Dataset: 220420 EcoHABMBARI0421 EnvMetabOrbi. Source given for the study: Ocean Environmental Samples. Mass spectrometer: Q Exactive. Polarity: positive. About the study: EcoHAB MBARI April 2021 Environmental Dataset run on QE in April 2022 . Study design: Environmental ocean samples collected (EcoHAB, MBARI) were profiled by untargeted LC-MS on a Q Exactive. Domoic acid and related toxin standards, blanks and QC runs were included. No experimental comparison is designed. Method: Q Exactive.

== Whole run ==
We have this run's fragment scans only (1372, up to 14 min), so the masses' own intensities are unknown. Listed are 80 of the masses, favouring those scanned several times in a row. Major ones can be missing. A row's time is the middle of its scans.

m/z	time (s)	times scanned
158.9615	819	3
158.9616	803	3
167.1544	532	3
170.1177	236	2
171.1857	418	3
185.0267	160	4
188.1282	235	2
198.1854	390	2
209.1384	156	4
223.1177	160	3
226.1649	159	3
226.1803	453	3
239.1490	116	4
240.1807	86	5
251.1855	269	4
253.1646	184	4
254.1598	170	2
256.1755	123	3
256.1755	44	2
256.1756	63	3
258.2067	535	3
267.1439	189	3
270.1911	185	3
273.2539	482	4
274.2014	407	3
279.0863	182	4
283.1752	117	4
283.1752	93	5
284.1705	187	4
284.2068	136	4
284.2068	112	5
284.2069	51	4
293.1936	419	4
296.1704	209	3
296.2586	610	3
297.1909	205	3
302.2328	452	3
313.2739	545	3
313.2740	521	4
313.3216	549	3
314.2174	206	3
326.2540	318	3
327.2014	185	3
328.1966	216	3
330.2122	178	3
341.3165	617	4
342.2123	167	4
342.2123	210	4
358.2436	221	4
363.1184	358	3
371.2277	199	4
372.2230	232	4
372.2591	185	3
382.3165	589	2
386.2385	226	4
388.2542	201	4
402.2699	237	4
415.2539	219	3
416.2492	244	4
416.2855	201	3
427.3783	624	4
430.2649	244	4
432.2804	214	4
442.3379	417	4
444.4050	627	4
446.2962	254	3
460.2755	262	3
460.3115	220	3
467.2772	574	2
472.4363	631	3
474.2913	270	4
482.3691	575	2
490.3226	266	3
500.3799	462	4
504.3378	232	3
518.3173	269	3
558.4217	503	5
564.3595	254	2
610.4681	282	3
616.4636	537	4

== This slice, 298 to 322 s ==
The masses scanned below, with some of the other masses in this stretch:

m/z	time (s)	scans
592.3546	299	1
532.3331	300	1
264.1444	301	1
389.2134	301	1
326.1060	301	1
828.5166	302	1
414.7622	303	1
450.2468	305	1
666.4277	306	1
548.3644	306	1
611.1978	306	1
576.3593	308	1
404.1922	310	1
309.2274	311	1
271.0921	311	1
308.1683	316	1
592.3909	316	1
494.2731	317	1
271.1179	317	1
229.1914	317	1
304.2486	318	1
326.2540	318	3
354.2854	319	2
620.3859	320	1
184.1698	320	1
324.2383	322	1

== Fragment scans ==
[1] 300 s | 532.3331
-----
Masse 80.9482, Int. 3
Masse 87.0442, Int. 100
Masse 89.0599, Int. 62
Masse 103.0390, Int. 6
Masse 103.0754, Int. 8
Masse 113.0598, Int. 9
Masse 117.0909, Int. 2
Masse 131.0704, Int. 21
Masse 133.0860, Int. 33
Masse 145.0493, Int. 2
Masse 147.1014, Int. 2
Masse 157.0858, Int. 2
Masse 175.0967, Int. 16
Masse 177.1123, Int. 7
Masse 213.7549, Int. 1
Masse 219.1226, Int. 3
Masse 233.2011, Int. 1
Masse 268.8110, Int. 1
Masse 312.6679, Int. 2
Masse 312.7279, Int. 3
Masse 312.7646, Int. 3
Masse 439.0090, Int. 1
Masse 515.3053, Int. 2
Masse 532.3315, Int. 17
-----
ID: C23H50NO12+; most likely C23H46O12 as [M+NH4]+. No structure assigned.
Fragment ions:
- 87.0442: C4H7O2+
- 89.0599: C4H9O2+
- 103.0390: C4H7O3+
- 103.0754: C5H11O2+
- 113.0598: C6H9O2+
- 131.0704: C6H11O3+
- 133.0860: C6H13O3+
- 175.0967: C8H15O4+
- 177.1123: C8H17O4+
- 532.3315: C23H50NO12+ (precursor)
Possible structures for C23H46O12 [M+NH4]+ (probability):
- CCOC(=O)CCOCCOCCOCCOCCOCCOCCOCCOCCOCCO: 13%
- OCCOCCOCCOCCOCCOCCOCCOCCOCCOCCOCC1CO1: 9%
- COCCOCCOCCOCCOCCOCCOCCOCCOCCOCCC(=O)OC: 4%
- other: 74%

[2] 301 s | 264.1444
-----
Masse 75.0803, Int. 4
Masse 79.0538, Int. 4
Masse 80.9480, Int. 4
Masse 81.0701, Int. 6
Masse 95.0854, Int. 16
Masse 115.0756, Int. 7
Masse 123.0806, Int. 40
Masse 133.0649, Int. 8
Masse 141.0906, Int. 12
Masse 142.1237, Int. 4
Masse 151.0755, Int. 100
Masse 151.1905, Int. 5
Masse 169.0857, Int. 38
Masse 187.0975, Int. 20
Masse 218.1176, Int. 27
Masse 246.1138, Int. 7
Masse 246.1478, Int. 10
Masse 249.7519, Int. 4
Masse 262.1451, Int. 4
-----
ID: Tentative composition C11H22NO6+.
Fragment ions:
- 75.0803: C4H11O+
- 81.0701: C6H9+
- 95.0854: C7H11+
- 115.0756: C6H11O2+
- 123.0806: C8H11O+
- 133.0649: C9H9O+
- 141.0906: C8H13O2+
- 142.1237: C8H16NO+
- 151.0755: C9H11O2+
- 169.0857: C9H13O3+
- 187.0975: C9H15O4+ (C2H7NO2 lost)

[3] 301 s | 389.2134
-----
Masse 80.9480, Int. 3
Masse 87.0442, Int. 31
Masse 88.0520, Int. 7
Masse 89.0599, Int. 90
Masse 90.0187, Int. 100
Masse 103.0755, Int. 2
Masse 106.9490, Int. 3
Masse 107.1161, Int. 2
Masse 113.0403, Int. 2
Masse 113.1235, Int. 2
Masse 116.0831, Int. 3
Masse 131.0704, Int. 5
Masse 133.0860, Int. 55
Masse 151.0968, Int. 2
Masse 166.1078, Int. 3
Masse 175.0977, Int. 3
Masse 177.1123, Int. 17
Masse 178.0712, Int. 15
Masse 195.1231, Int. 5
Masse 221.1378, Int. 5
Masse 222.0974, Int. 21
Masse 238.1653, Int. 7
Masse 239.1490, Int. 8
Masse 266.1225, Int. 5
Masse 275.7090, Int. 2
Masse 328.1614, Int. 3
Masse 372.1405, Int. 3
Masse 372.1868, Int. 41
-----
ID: C14H33N2O10+; most likely C14H29NO10 as [M+NH4]+. No structure assigned.
Fragment ions:
- 87.0442: C4H7O2+
- 89.0599: C4H9O2+
- 90.0187: C2H4NO3+
- 131.0704: C6H11O3+
- 133.0860: C6H13O3+
- 177.1123: C8H17O4+
- 178.0712: C6H12NO5+
- 195.1231: C8H19O5+
- 221.1378: C10H21O5+
- 238.1653: C10H24NO5+
- 239.1490: C10H23O6+
- 372.1868: C14H30NO10+ (NH3 lost)
Possible structures for C14H29NO10 [M+NH4]+ (probability):
- O=[N+]([O-])OCCOCCOCCOCCOCCOCCOCCO (in silico): 14%
- other: 86%

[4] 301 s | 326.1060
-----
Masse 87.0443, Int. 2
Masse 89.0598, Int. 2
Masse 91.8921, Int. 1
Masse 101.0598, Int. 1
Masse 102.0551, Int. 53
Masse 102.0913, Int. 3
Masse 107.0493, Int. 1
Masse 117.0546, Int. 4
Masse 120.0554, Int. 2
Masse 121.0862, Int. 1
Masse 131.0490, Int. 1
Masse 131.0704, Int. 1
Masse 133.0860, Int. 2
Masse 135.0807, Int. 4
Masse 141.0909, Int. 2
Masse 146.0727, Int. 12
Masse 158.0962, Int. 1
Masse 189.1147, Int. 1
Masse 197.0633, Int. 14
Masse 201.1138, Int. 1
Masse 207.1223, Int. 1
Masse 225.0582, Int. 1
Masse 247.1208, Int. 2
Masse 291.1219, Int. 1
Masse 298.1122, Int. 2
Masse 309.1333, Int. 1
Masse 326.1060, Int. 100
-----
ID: Tentative composition C15H20NO5S+.
Fragment ions:
- 87.0443: C4H7O2+
- 89.0598: C4H9O2+
- 102.0551: C4H8NO2+
- 102.0913: C5H12NO+
- 117.0546: C5H9O3+
- 135.0807: C9H11O+
- 146.0727: C10H10O+•
- 197.0633: C10H13O2S+
- 326.1060: C15H20NO5S+ (precursor)

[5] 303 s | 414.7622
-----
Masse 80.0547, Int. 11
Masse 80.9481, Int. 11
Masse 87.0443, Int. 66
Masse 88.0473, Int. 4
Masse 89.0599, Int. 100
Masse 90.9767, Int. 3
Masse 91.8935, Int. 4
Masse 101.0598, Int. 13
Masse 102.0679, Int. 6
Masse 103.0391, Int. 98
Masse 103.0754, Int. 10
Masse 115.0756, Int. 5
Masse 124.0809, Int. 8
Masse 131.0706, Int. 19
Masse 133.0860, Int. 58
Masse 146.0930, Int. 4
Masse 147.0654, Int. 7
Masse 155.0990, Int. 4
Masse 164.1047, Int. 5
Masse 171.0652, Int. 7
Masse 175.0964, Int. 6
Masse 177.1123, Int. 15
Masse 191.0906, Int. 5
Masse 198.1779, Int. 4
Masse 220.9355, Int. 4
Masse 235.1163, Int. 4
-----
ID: Fragments with one fitting formula: 171.0652 C8H11O4+, 147.0654 C6H11O4+, 133.0860 C6H13O3+, 131.0706 C6H11O3+, 115.0756 C6H11O2+, 103.0754 C5H11O2+, 103.0391 C4H7O3+, 101.0598 C5H9O2+, 89.0599 C4H9O2+, 87.0443 C4H7O2+.

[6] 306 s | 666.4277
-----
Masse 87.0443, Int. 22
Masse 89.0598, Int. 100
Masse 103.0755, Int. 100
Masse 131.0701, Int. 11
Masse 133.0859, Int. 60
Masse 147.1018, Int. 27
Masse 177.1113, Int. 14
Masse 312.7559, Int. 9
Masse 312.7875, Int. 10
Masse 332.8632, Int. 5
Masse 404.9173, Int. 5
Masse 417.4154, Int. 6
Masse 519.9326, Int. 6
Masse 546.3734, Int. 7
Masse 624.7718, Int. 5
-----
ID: [M+NH4]+ of C29H60O15, probably COCCOCCOCCOCCOCCOCCOCCOCCOCCOCCOCCOCCOCCOCCO. Likely class: Organooxygen compounds.
Fragment ions:
- 87.0443: C4H7O2+
- 89.0598: C4H9O2+
- 103.0755: C5H11O2+ (piece *CCOCCOC)
- 131.0701: C6H11O3+
- 133.0859: C6H13O3+
- 147.1018: C7H15O3+ (piece *CCOCCOCCOC)
Possible structures for C29H60O15 [M+NH4]+ (probability):
- COCCOCCOCCOCCOCCOCCOCCOCCOCCOCCOCCOCCOCCOCCO: 70%
- other: 30%

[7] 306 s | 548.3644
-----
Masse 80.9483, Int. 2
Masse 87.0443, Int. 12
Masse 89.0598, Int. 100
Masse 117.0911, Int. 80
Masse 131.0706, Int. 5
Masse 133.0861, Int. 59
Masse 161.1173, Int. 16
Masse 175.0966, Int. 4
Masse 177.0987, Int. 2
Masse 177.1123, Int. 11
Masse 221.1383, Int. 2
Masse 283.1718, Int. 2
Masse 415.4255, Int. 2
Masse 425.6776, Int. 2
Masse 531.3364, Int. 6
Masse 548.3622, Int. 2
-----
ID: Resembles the [M+NH4]+ spectrum of dodecaethylene glycol (OCCOCCOCCOCCOCCOCCOCCOCCOCCOCCOCCOCCO, m/z 564.3590); the precursor differs by -O. That gives C24H50O12 ([M+NH4]+). Treat the relationship as a lead only.
Fragment ions:
- 87.0443: C4H7O2+
- 89.0598: C4H9O2+
- 117.0911: C6H13O2+
- 131.0706: C6H11O3+
- 133.0861: C6H13O3+
- 161.1173: C8H17O3+
- 175.0966: C8H15O4+
- 177.1123: C8H17O4+
- 221.1383: C10H21O5+
- 531.3364: C24H51O12+ (NH3 lost)
- 548.3622: C24H54NO12+ (precursor)

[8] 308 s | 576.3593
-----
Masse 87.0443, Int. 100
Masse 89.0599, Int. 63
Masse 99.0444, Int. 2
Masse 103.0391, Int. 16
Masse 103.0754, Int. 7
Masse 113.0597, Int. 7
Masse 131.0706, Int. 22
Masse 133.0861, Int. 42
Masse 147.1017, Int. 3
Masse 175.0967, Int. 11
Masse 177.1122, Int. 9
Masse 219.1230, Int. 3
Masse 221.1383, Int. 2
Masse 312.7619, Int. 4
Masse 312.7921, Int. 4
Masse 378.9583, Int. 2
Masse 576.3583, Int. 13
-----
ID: C25H54NO13+; most likely C25H50O13 as [M+NH4]+. No structure assigned.
Fragment ions:
- 87.0443: C4H7O2+
- 89.0599: C4H9O2+
- 103.0391: C4H7O3+
- 103.0754: C5H11O2+
- 113.0597: C6H9O2+
- 131.0706: C6H11O3+
- 133.0861: C6H13O3+
- 175.0967: C8H15O4+
- 177.1122: C8H17O4+
- 576.3583: C25H54NO13+ (precursor)
Possible structures for C25H50O13 [M+NH4]+ (probability):
- COCCOCCOCCOCCOCCOCCOCCOCCOCCOCCOCCC(=O)OC: 5%
- OCCOCCOCCOCCOCCOCCOCCOCCOCCOCCOCCOCC1CO1: 5%
- CCOC(=O)CCOCCOCCOCCOCCOCCOCCOCCOCCOCCOCCO: 5%
- COCCOCCOCCOCCOCCOCCOCCOCCOCCOCCOCCOC(C)=O: 3%
- other: 82%

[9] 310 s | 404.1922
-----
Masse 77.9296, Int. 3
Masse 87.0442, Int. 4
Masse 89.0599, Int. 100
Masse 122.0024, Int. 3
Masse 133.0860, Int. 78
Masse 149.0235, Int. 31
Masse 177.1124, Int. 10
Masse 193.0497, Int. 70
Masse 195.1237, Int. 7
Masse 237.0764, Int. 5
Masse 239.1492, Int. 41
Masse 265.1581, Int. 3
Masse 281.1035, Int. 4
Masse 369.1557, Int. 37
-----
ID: C18H30NO9+; most likely C18H26O9 as [M+NH4]+. No structure assigned. Likely class: Benzene and substituted derivatives.
Fragment ions:
- 89.0599: C4H9O2+
- 133.0860: C6H13O3+
- 149.0235: C8H5O3+
- 177.1124: C8H17O4+
- 193.0497: C10H9O4+
- 195.1237: C8H19O5+
- 239.1492: C10H23O6+
- 369.1557: C18H25O8+ (H2O + NH3 lost)
Possible structures for C18H26O9 [M+NH4]+ (probability):
- O=C(O)c1ccccc1C(=O)OCCOCCOCCOCCOCCO (in silico): 13%
- other: 87%

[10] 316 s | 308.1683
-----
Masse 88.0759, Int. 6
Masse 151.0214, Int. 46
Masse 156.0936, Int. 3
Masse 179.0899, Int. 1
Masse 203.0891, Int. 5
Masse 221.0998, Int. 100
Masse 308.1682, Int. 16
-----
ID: Ion formula C17H26NO2S+; adduct and structure open.
Fragment ions:
- 88.0759: C4H10NO+
- 151.0214: C8H7OS+
- 203.0891: C13H15S+
- 221.0998: C13H17OS+ (C4H9NO lost)
- 308.1682: C17H26NO2S+ (precursor)

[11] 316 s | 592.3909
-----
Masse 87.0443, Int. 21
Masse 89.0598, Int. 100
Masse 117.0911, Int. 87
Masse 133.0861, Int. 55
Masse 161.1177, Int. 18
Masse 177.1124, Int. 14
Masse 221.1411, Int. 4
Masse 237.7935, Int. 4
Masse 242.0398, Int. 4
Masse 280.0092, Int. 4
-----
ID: [M+NH4]+ of C26H54O13; best candidate, uncertain: CCOCCOCCOCCOCCOCCOCCOCCOCCOCCOCCOCCOCCO. Likely class: Organooxygen compounds.
Fragment ions:
- 87.0443: C4H7O2+
- 89.0598: C4H9O2+
- 117.0911: C6H13O2+
- 133.0861: C6H13O3+
- 161.1177: C8H17O3+
- 177.1124: C8H17O4+
Possible structures for C26H54O13 [M+NH4]+ (probability):
- CCOCCOCCOCCOCCOCCOCCOCCOCCOCCOCCOCCOCCO: 60%
- other: 40%

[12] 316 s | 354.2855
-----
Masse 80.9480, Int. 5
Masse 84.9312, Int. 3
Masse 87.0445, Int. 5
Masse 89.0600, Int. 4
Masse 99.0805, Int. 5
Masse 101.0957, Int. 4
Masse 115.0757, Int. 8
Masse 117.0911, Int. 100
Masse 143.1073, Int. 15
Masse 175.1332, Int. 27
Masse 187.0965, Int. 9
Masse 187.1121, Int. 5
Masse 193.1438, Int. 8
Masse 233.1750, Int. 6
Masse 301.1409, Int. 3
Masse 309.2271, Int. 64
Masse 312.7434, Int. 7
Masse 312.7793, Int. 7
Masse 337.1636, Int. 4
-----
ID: C17H40NO6+; most likely C17H36O6 as [M+NH4]+. No structure assigned. Likely class: Organooxygen compounds.
Fragment ions:
- 87.0445: C4H7O2+
- 99.0805: C6H11O+
- 101.0957: C6H13O+
- 115.0757: C6H11O2+
- 117.0911: C6H13O2+
- 143.1073: C8H15O2+
- 175.1332: C9H19O3+
- 187.0965: C9H15O4+
- 193.1438: C9H21O4+
- 309.2271: C15H33O6+ (C2H7N lost)
Possible structures for C17H36O6 [M+NH4]+ (probability):
- CCOCC(C)OCC(C)OCC(C)OCC(C)OCC(C)O: 43%
- CCOC(C)COC(C)COC(C)COC(C)COC(C)CO: 11%
- CCOCCCOCCCOCCCOCCCOCCCO (in silico): 3%
- other: 43%

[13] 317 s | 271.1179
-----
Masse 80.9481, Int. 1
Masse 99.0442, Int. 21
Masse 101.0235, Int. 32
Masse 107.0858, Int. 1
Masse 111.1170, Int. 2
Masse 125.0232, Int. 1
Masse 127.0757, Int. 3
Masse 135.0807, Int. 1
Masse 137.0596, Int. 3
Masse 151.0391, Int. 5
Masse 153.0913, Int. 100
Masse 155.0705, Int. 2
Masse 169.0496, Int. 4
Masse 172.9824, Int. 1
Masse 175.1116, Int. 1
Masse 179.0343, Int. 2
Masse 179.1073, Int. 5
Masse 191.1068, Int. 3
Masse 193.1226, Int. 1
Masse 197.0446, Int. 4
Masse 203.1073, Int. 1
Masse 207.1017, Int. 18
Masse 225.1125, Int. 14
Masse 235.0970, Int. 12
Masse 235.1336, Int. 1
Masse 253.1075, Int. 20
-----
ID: C13H19O6+; most likely C13H18O6 as [M+H]+. No structure assigned.
Fragment ions:
- 99.0442: C5H7O2+
- 101.0235: C4H5O3+
- 151.0391: C8H7O3+
- 153.0913: C9H13O2+
- 179.1073: C11H15O2+ (C2H4O4 lost)
- 207.1017: C12H15O3+ (CH2O2 + H2O lost)
- 225.1125: C12H17O4+ (CH2O2 lost)
- 235.0970: C13H15O4+ (2 H2O lost)
- 253.1075: C13H17O5+ (H2O lost)

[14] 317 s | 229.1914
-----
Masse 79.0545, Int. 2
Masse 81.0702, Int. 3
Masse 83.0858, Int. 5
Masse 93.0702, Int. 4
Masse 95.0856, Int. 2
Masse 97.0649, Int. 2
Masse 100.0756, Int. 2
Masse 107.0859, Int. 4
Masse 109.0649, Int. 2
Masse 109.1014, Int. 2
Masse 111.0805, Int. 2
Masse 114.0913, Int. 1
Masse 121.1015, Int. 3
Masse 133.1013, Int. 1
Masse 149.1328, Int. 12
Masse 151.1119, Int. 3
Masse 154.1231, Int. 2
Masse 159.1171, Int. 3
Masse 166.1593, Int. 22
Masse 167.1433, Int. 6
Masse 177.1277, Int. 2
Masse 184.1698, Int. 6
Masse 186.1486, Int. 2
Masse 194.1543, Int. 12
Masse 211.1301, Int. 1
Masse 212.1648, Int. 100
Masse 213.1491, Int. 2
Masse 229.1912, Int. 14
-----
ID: Ion formula C12H25N2O2+; adduct and structure open.
Fragment ions:
- 83.0858: C6H11+
- 149.1328: C11H17+
- 166.1593: C11H20N+ (CH5NO2 lost)
- 167.1433: C11H19O+ (CH6N2O lost)
- 184.1698: C11H22NO+ (CH3NO lost)
- 194.1543: C12H20NO+ (H2O + NH3 lost)
- 212.1648: C12H22NO2+ (NH3 lost)
- 229.1912: C12H25N2O2+ (precursor)
Possible structures (probability):
- Dodecanediamide, NC(=O)CCCCCCCCCCC(N)=O as [M+H]+: 44%
- 2,9-dimethyldecanediamide, CC(CCCCCCC(C)C(N)=O)C(N)=O as [M+H]+: 6%
- azacyclotridecane-2,13-dione, O=C1CCCCCCCCCCC(=O)N1 as [M+NH4]+: 4%
- other: 46%

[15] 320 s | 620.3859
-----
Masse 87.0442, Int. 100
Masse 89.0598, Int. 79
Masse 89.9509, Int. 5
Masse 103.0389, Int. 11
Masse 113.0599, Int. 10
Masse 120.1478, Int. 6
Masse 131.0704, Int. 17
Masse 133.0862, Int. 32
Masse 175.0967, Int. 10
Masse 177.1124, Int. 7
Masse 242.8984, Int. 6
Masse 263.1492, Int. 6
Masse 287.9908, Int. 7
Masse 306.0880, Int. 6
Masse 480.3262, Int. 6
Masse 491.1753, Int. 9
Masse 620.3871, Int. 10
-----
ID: C27H58NO14+; most likely C27H54O14 as [M+NH4]+. No structure assigned.
Fragment ions:
- 87.0442: C4H7O2+
- 89.0598: C4H9O2+
- 103.0389: C4H7O3+
- 113.0599: C6H9O2+
- 131.0704: C6H11O3+
- 133.0862: C6H13O3+
- 175.0967: C8H15O4+
- 177.1124: C8H17O4+
- 263.1492: C12H23O6+
- 620.3871: C27H58NO14+ (precursor)
Possible structures for C27H54O14 [M+NH4]+ (probability):
- COCCOCCOCCOCCOCCOCCOCCOCCOCCOCCOCCOCCOC(C)=O: 7%
- CCOC(=O)CCOCCOCCOCCOCCOCCOCCOCCOCCOCCOCCOCCO: 3%
- other: 90%

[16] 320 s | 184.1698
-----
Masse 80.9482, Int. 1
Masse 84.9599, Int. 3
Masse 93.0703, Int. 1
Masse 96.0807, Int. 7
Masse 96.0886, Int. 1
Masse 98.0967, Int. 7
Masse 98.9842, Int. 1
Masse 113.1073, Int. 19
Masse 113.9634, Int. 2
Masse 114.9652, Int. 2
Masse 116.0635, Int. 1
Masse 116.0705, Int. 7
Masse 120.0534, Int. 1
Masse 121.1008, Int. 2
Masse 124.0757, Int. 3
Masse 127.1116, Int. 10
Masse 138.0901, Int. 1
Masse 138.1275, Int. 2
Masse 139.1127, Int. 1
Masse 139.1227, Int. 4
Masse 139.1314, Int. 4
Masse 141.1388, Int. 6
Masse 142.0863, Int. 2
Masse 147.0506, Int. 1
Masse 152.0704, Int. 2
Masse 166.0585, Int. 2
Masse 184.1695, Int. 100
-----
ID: C11H22NO+; most likely C11H21NO as [M+H]+. No structure assigned.

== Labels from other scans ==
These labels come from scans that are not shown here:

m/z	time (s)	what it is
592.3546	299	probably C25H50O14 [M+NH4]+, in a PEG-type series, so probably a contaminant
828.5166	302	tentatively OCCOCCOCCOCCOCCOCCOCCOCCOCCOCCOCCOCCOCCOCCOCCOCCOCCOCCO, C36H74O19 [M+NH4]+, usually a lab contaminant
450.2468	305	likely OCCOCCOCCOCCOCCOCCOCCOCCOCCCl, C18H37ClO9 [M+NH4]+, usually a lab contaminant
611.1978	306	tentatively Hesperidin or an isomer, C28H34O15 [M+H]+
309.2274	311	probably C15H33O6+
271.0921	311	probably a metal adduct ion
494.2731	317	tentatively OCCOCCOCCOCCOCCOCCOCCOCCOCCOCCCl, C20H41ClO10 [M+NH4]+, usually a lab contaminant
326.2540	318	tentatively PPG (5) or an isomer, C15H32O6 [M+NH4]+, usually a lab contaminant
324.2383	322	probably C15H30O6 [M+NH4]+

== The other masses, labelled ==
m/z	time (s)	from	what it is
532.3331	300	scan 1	probably C23H46O12 [M+NH4]+, in a PEG-type series, so probably a contaminant
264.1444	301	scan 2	tentatively C11H22NO6+
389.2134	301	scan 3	probably C14H29NO10 [M+NH4]+
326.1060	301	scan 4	tentatively C15H20NO5S+
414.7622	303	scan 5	unlabelled
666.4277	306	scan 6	likely COCCOCCOCCOCCOCCOCCOCCOCCOCCOCCOCCOCCOCCOCCO, C29H60O15 [M+NH4]+, usually a lab contaminant
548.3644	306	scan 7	probably C24H50O12 [M+NH4]+, in a PEG-type series, so probably a contaminant
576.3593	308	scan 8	probably C25H50O13 [M+NH4]+, in a PEG-type series, so probably a contaminant
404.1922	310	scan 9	probably C18H26O9 [M+NH4]+
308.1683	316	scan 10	C17H26NO2S+
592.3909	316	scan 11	tentatively CCOCCOCCOCCOCCOCCOCCOCCOCCOCCOCCOCCOCCO, C26H54O13 [M+NH4]+, usually a lab contaminant
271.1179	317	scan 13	probably C13H18O6 [M+H]+
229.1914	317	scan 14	C12H25N2O2+
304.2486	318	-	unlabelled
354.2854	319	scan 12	probably C17H36O6 [M+NH4]+
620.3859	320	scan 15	probably C27H54O14 [M+NH4]+, in a PEG-type series, so probably a contaminant
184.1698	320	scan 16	probably C11H21NO [M+H]+